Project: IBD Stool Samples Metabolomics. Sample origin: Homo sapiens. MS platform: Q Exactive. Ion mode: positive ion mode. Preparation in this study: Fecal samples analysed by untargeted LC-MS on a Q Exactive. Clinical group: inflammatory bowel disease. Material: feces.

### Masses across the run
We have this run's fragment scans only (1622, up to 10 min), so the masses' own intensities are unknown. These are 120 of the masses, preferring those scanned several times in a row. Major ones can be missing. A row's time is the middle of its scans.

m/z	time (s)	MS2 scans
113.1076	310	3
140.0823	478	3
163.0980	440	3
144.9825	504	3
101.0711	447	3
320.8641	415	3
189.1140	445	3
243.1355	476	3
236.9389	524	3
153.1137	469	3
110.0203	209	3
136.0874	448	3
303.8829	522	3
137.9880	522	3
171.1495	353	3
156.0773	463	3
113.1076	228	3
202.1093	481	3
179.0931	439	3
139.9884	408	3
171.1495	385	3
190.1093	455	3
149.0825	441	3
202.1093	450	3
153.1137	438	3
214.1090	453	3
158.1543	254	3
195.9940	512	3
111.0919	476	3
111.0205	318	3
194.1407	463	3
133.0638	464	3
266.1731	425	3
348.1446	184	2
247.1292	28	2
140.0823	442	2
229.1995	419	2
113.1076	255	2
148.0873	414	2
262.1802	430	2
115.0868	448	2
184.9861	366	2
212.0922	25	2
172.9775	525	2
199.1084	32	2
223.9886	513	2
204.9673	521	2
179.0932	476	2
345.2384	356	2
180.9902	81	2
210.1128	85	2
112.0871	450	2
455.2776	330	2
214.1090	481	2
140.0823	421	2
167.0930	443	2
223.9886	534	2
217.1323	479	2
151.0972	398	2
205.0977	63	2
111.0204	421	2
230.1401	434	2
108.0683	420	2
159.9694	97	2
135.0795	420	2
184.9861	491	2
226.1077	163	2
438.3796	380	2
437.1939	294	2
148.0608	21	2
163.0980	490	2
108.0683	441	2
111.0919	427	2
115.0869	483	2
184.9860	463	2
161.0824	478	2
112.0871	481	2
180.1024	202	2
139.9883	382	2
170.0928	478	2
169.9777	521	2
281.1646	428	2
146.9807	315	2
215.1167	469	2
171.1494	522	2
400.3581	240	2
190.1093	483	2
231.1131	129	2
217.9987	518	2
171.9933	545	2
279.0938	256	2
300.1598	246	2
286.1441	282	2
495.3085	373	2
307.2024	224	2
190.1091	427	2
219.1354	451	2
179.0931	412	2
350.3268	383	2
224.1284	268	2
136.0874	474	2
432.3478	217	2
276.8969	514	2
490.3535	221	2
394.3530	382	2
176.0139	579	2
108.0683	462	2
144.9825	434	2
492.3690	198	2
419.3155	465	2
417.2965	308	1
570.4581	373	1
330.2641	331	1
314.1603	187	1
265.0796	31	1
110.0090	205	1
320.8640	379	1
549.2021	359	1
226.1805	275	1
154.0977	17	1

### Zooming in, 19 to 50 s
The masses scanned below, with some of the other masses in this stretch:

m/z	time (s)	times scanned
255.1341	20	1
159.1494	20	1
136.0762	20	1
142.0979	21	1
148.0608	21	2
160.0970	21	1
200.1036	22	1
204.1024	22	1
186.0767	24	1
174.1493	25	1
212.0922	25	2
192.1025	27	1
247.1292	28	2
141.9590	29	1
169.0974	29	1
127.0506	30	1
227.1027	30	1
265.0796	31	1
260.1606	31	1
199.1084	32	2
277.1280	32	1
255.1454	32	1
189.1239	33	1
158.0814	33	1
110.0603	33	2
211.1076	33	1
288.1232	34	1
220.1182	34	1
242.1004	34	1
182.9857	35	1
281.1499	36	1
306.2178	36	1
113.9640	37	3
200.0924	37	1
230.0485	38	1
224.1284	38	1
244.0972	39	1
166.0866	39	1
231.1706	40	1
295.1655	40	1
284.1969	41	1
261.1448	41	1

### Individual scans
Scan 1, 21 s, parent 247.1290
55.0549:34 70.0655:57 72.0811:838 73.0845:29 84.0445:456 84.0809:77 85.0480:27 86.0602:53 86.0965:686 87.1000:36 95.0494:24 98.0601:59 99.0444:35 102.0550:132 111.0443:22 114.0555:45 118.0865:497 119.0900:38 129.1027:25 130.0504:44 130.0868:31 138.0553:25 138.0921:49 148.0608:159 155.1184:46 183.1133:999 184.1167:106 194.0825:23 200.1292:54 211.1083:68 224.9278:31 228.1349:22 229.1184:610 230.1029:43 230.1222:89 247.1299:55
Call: Tentatively H-glu-val-oh, CC(C)C(NC(=O)C(N)CCC(=O)O)C(=O)O or a related isomer (C10H18N2O5, [M+H]+). (p = 0.63).
Peak assignments: 247.1299: C10H19N2O5+ (precursor); 230.1029: C10H16NO5+ (loss of NH3); 229.1184: C10H17N2O4+ (loss of H2O); 211.1083: C10H15N2O3+ (loss of 2 H2O); 183.1133: C9H15N2O2+ (loss of CH2O2 + H2O); 155.1184: C8H15N2O+ (loss of C2H4O4); 148.0608: C5H10NO4+ (loss of C5H9NO); 138.0921: C8H12NO+ (loss of C2H7NO4); 130.0504: C5H8NO3+ (loss of C5H11NO2); 118.0865: C5H12NO2+ (loss of C5H7NO3); 114.0555: C5H8NO2+ (loss of C5H11NO3); 102.0550: C4H8NO2+ (loss of C6H11NO3); 98.0601: C5H8NO+ (loss of C5H11NO4); 86.0965: C5H12N+ (loss of C5H7NO5); 86.0602: C4H8NO+ (loss of C6H11NO4); 84.0809: C5H10N+ (loss of C5H9NO5); 84.0445: C4H6NO+ (loss of C6H13NO4); 72.0811: C4H10N+ (loss of C6H9NO5); 70.0655: C4H8N+ (loss of C6H11NO5)

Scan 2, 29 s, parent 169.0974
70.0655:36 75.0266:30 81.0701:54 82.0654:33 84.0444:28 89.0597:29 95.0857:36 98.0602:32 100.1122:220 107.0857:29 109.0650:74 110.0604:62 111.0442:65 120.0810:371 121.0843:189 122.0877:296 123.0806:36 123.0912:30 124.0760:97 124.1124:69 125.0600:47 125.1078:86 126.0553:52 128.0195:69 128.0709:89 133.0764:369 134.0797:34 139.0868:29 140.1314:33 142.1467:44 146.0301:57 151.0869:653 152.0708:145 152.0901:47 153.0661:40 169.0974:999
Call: C8H13N2O2+; most likely C8H12N2O2 as [M+H]+. No structure assigned. (p = 0.90).
Candidates for C8H12N2O2 [M+H]+, with the chance of each: 2-[5-(2-hydroxyethyl)pyrazin-2-yl]ethanol, OCCc1cnc(CCO)cn1: 30%; 2-[3-(2-hydroxyethyl)pyrazin-2-yl]ethanol, OCCc1nccnc1CCO: 11%; not listed: 59%
Peak assignments: 169.0974: C8H13N2O2+ (precursor); 153.0661: C7H9N2O2+ (loss of CH4); 152.0708: C8H10NO2+ (loss of NH3); 151.0869: C8H11N2O+ (loss of H2O); 139.0868: C7H11N2O+ (loss of CH2O); 133.0764: C8H9N2+ (loss of 2 H2O); 128.0709: C6H10NO2+ (loss of C2H3N); 126.0553: C6H8NO2+ (loss of C2H5N); 125.1078: C7H13N2+ (loss of CO2); 125.0600: C7H9O2+ (loss of CH4N2); 124.0760: C7H10NO+ (loss of CH3NO); 111.0442: C6H7O2+ (loss of C2H6N2); 110.0604: C6H8NO+ (loss of C2H5NO); 109.0650: C7H9O+ (loss of CH4N2O); 98.0602: C5H8NO+ (loss of C3H5NO); 95.0857: C7H11+ (loss of CH2N2O2); 84.0444: C4H6NO+ (loss of C4H7NO); 82.0654: C5H8N+ (loss of C3H5NO2); 81.0701: C6H9+ (loss of C2H4N2O2); 70.0655: C4H8N+ (loss of C4H5NO2)

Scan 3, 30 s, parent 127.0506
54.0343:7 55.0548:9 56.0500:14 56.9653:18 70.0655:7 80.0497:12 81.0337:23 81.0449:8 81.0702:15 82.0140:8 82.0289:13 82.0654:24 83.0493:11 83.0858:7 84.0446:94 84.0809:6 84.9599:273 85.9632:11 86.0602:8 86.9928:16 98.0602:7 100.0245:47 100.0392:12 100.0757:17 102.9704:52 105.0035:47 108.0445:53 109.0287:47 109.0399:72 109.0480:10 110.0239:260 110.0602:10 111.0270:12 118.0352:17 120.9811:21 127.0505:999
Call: [M+H]+ of C5H6N2O2, probably Thymine, Cc1cnc(O)nc1O.

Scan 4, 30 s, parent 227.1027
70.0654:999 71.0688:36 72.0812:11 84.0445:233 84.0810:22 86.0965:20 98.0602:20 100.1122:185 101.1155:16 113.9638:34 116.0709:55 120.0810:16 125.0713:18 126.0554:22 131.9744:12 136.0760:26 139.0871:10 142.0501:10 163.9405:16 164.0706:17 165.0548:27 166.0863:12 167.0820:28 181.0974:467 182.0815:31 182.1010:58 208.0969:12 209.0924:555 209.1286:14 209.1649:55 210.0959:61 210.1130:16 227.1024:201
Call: Likely Cyclo(Pro-Glu), O=C(O)CCC1NC(=O)C2CCCN2C1=O or a close isomer (C10H14N2O4, [M+H]+). (p = 0.73).
Peak assignments: 227.1024: C10H15N2O4+ (precursor); 209.0924: C10H13N2O3+ (loss of H2O); 181.0974: C9H13N2O2+ (loss of CH2O2); 116.0709: C5H10NO2+ (loss of C5H5NO2); 84.0445: C4H6NO+ (loss of C6H9NO3); 70.0654: C4H8N+ (loss of C6H7NO4)

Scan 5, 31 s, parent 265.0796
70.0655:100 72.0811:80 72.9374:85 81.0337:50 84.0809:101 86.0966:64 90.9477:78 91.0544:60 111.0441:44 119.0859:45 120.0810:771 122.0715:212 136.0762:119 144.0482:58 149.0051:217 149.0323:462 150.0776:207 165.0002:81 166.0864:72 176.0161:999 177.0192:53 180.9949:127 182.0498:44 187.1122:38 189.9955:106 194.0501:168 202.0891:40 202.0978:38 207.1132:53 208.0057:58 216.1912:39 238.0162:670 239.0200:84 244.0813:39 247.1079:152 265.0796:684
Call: Composition C10H14N2NaO5+; not identified further.

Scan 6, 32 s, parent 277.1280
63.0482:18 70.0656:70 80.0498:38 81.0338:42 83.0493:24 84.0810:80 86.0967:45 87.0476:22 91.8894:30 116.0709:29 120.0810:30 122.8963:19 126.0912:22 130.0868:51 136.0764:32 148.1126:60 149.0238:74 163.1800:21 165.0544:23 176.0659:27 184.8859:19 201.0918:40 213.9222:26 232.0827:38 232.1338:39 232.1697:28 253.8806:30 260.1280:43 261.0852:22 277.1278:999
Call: Composition C11H18N4NaO3+; not identified further. Another ion of the same compound would help confirm this. (p = 0.93).
Peak assignments: 277.1278: C11H18N4NaO3+ (precursor); 232.0827: C10H13N2NaO3+•; 165.0544: C9H9O3+ (loss of C2H9N4Na); 149.0238: C8H5O3+; 148.1126: C10H14N+ (loss of CH4N3NaO3); 136.0764: C8H10NO+ (loss of C3H8N3NaO2); 130.0868: C6H12NO2+ (loss of C5H6N3NaO); 126.0912: C7H12NO+ (loss of C4H6N3NaO2); 120.0810: C8H10N+ (loss of C3H8N3NaO3); 116.0709: C5H10NO2+ (loss of C6H8N3NaO); 86.0967: C5H12N+ (loss of C6H6N3NaO3); 84.0810: C5H10N+ (loss of C6H8N3NaO3); 83.0493: C5H7O+ (loss of C6H11N4NaO2); 81.0338: C5H5O+ (loss of C6H13N4NaO2); 80.0498: C5H6N+ (loss of C6H12N3NaO3); 70.0656: C4H8N+

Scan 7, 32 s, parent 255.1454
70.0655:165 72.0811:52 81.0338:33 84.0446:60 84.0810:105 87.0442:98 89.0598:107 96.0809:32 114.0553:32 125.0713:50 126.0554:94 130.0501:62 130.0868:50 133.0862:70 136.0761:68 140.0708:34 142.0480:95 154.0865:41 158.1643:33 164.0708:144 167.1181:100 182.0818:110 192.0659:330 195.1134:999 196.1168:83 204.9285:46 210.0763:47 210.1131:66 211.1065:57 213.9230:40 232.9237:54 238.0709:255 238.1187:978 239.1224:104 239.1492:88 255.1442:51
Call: Composition C11H19N4O3+; not identified further. (p = 0.96).
Peak assignments: 255.1442: C11H19N4O3+ (precursor); 238.1187: C11H16N3O3+ (loss of NH3); 195.1134: C10H15N2O2+ (loss of CH4N2O); 182.0818: C9H12NO3+ (loss of C2H7N3); 167.1181: C9H15N2O+ (loss of C2H4N2O2); 164.0708: C9H10NO2+ (loss of C2H9N3O); 154.0865: C8H12NO2+ (loss of C3H7N3O); 136.0761: C8H10NO+ (loss of C3H9N3O2); 130.0868: C6H12NO2+ (loss of C5H7N3O); 130.0501: C5H8NO3+ (loss of C6H11N3); 126.0554: C6H8NO2+ (loss of C5H11N3O); 125.0713: C6H9N2O+ (loss of C5H10N2O2); 87.0442: C4H7O2+ (loss of C7H12N4O); 84.0810: C5H10N+ (loss of C6H9N3O3); 84.0446: C4H6NO+ (loss of C7H13N3O2); 72.0811: C4H10N+ (loss of C7H9N3O3); 70.0655: C4H8N+ (loss of C7H11N3O3)

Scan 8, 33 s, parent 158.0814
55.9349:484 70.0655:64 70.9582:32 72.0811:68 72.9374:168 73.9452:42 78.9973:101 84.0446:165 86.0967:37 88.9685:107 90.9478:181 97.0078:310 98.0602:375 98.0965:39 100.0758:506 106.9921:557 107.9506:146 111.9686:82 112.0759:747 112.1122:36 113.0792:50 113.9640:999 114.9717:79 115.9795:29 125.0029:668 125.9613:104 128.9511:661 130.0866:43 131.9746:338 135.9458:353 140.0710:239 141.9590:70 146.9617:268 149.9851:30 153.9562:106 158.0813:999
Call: C7H12NO3+; most likely C7H11NO3 as [M+H]+. No structure assigned. Much of the strong signal is not assigned to this ion.

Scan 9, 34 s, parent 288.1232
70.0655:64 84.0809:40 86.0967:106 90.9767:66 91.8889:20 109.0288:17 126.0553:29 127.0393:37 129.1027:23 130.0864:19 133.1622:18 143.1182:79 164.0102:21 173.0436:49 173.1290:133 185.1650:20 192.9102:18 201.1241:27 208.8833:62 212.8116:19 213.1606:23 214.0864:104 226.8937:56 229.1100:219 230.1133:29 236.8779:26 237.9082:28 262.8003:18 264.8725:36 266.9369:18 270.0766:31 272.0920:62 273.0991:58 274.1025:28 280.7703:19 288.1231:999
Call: Ion formula probably C16H18NO4+.

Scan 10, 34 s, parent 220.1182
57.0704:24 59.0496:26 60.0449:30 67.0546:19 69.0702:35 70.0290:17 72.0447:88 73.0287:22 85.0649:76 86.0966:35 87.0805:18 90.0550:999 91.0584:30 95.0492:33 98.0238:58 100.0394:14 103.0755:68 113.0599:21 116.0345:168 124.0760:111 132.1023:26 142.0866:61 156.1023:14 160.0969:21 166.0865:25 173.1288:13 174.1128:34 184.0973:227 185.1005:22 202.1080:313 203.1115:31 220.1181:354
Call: [M+H]+ of pantothenic acid (C9H17NO5); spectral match. CC(C)(CO)C(O)C(=O)NCCC(=O)O.
Peak assignments: 220.1181: C9H18NO5+ (precursor); 202.1080: C9H16NO4+ (loss of H2O); 184.0973: C9H14NO3+ (loss of 2 H2O); 174.1128: C8H16NO3+ (loss of CH2O2); 166.0865: C9H12NO2+ (loss of 3 H2O); 160.0969: C7H14NO3+ from *CNC(=O)C(O)C(C)(C)CO; 156.1023: C8H14NO2+ (loss of CH2O2 + H2O); 142.0866: C7H12NO2+ (loss of C2H6O3); 124.0760: C7H10NO+; 116.0345: C4H6NO3+ from *C(=O)NCCC(=O)O; 113.0599: C6H9O2+ (loss of C3H9NO3); 103.0755: C5H11O2+ from *C(O)C(C)(C)CO; 100.0394: C4H6NO2+ (loss of C5H12O3); 98.0238: C4H4NO2+; 95.0492: C6H7O+; 90.0550: C3H8NO2+ (loss of C6H10O3); 87.0805: C5H11O+ (loss of C4H7NO4); 86.0966: C5H12N+ (loss of C4H6O5); 85.0649: C5H9O+ (loss of C4H9NO4); 73.0287: C3H5O2+ (loss of C6H13NO3); 72.0447: C3H6NO+ (loss of C6H12O4); 70.0290: C3H4NO+ (loss of C6H14O4); 69.0702: C5H9+ (loss of C4H9NO5); 67.0546: C5H7+ (loss of C4H11NO5); 59.0496: C3H7O+ (loss of C6H11NO4); 57.0704: C4H9+ (loss of C5H9NO5)

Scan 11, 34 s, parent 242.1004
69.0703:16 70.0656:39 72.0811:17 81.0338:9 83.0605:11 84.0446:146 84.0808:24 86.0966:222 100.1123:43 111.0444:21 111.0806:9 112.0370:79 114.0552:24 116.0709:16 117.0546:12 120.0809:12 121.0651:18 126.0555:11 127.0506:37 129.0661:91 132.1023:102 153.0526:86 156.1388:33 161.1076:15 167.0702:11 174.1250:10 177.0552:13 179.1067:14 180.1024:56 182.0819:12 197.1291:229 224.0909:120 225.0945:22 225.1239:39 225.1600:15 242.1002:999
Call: Comes out with scan 10, and together they fit one molecule, C9H17NO5, as [M+H]+ there and [M+Na]+ here. So this ion is probably C9H17NNaO5+.
Peak assignments: 242.1002: C9H17NNaO5+ (precursor); 182.0819: C9H12NO3+; 167.0702: C9H11O3+; 153.0526: C6H10NaO3+ (loss of C3H7NO2); 132.1023: C6H14NO2+ (loss of C3H3NaO3); 126.0555: C6H8NO2+; 121.0651: C8H9O+; 120.0809: C8H10N+; 117.0546: C5H9O3+ (loss of C4H8NNaO2); 116.0709: C5H10NO2+ (loss of C4H7NaO3); 114.0552: C5H8NO2+ (loss of C4H9NaO3); 112.0370: C3H7NNaO2+ (loss of C6H10O3); 111.0444: C6H7O2+; 100.1123: C6H14N+ (loss of C3H3NaO5); 86.0966: C5H12N+ (loss of C4H5NaO5); 84.0808: C5H10N+ (loss of C4H7NaO5); 84.0446: C4H6NO+ (loss of C5H11NaO4); 81.0338: C5H5O+; 72.0811: C4H10N+ (loss of C5H7NaO5); 70.0656: C4H8N+ (loss of C5H9NaO5); 69.0703: C5H9+ (loss of C4H8NNaO5)

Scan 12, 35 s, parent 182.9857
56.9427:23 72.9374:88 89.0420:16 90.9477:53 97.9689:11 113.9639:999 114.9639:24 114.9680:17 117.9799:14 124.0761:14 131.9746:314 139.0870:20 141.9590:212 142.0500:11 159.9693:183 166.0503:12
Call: Likely inorganic or metal-containing ion. (p = 0.80)

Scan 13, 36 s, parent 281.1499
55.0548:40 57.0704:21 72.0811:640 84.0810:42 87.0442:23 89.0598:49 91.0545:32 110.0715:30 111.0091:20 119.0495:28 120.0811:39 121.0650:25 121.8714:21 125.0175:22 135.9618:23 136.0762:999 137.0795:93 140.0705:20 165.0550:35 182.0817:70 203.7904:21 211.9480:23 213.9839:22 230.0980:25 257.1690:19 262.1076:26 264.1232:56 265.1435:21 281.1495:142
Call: Tentatively Val-Tyr, CC(C)C(N)C(=O)NC(Cc1ccc(O)cc1)C(=O)O or a related isomer (C14H20N2O4, [M+H]+). (p = 0.68).
Candidates for C14H20N2O4 [M+H]+, with the chance of each: Val-Tyr, CC(C)C(N)C(=O)NC(Cc1ccc(O)cc1)C(=O)O: 22%; Tyrosyl-Valine, CC(C)C(NC(=O)C(N)Cc1ccc(O)cc1)C(=O)O: 5%; not listed: 73%
Peak assignments: 281.1495: C14H21N2O4+ (precursor); 264.1232: C14H18NO4+ (loss of NH3); 182.0817: C9H12NO3+ (loss of C5H9NO); 136.0762: C8H10NO+ (loss of C6H11NO3); 84.0810: C5H10N+ (loss of C9H11NO4); 72.0811: C4H10N+; 55.0548: C4H7+

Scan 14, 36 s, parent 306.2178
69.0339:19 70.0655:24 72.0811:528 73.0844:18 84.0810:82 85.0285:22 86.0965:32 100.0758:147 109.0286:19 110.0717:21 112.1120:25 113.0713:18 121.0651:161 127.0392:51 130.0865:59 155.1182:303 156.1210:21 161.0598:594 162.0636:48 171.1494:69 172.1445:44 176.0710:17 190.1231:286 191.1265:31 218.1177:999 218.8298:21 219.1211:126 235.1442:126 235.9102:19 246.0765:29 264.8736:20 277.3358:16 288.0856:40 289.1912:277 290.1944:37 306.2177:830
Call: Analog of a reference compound (NCCCCNCCCNC(=O)C=Cc1ccccc1); mass difference +30.0106, +CH2O. Likely C17H27N3O2, observed as [M+H]+. The link is tentative.
Peak assignments: 306.2177: C17H28N3O2+ (precursor); 289.1912: C17H25N2O2+ (loss of NH3); 235.1442: C13H19N2O2+ (loss of C4H9N); 218.1177: C13H16NO2+ (loss of C4H12N2); 161.0598: C10H9O2+ (loss of C7H19N3); 112.1120: C7H14N+ (loss of C10H14N2O2); 72.0811: C4H10N+

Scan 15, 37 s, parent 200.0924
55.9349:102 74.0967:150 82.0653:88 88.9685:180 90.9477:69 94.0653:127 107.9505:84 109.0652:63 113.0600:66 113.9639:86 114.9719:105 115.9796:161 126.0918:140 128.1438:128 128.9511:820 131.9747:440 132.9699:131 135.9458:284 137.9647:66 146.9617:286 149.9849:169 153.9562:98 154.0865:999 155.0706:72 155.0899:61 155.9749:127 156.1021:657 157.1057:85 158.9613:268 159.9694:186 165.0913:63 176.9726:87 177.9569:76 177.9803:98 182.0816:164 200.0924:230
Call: Ion formula probably C9H14NO4+. A better scan would help confirm this. Much of the strong signal is not assigned to this ion.

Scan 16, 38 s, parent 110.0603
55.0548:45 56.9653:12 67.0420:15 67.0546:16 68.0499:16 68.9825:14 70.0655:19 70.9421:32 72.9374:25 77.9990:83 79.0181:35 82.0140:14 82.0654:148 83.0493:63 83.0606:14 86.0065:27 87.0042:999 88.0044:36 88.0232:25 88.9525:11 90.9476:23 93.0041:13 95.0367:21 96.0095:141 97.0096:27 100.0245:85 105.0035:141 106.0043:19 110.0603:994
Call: Ion formula probably C6H8NO+. A better scan would help confirm this. Much of the strong signal is not assigned to this ion.

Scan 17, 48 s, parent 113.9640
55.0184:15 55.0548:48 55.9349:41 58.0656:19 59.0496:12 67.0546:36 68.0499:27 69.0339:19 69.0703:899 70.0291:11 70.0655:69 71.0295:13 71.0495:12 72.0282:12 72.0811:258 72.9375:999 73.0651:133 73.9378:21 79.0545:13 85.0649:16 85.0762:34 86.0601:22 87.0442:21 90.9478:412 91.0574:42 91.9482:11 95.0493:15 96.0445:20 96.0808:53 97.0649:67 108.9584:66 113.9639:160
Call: Likely iron adduct ion: FeC2H4NO+. A better scan would help confirm this. (p = 0.95)

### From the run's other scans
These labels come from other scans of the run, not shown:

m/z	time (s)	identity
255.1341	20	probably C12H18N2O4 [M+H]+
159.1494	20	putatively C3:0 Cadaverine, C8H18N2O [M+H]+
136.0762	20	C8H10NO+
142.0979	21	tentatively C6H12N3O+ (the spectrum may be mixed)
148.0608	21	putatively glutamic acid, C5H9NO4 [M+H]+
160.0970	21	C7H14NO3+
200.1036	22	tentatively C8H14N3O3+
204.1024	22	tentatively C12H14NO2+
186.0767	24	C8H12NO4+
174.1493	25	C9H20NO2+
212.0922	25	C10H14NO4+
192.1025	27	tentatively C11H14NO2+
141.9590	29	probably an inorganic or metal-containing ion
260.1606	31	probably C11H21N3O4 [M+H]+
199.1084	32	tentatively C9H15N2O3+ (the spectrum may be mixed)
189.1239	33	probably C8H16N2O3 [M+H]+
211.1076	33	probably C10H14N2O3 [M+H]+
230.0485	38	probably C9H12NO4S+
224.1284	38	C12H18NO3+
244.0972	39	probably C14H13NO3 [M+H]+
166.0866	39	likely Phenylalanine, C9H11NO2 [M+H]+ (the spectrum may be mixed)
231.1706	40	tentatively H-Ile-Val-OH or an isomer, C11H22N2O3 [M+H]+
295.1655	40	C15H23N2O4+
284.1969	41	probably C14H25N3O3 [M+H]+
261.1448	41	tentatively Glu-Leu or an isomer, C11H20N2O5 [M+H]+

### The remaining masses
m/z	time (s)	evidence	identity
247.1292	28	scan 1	tentatively H-glu-val-oh or an isomer, C10H18N2O5 [M+H]+
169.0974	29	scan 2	probably C8H12N2O2 [M+H]+
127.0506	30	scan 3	likely Thymine, C5H6N2O2 [M+H]+
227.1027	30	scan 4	likely Cyclo(Pro-Glu) or an isomer, C10H14N2O4 [M+H]+
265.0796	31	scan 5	probably C10H14N2NaO5+
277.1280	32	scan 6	probably C11H18N4NaO3+
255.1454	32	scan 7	C11H19N4O3+
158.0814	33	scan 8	probably C7H11NO3 [M+H]+ (the spectrum may be mixed)
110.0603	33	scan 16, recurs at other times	tentatively C6H8NO+ (the spectrum may be mixed) (perhaps background, or a peak's tail)
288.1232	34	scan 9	tentatively C16H18NO4+
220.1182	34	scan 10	putatively pantothenic acid, C9H17NO5 [M+H]+
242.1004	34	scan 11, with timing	probably [M+Na]+ of the molecule that gives 220.1182 (putatively pantothenic acid)
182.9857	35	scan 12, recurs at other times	probably an inorganic or metal-containing ion (perhaps background, or a peak's tail)
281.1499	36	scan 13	tentatively Val-Tyr or an isomer, C14H20N2O4 [M+H]+
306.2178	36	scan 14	probably C17H27N3O2 [M+H]+
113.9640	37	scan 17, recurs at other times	probably an iron adduct ion (perhaps background, or a peak's tail)
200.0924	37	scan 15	tentatively C9H14NO4+ (the spectrum may be mixed)

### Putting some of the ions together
- At 34 s, 2 masses probably come from one molecule, putatively pantothenic acid (C9H17NO5): 220.1182 [M+H]+ and 242.1004 [M+Na]+.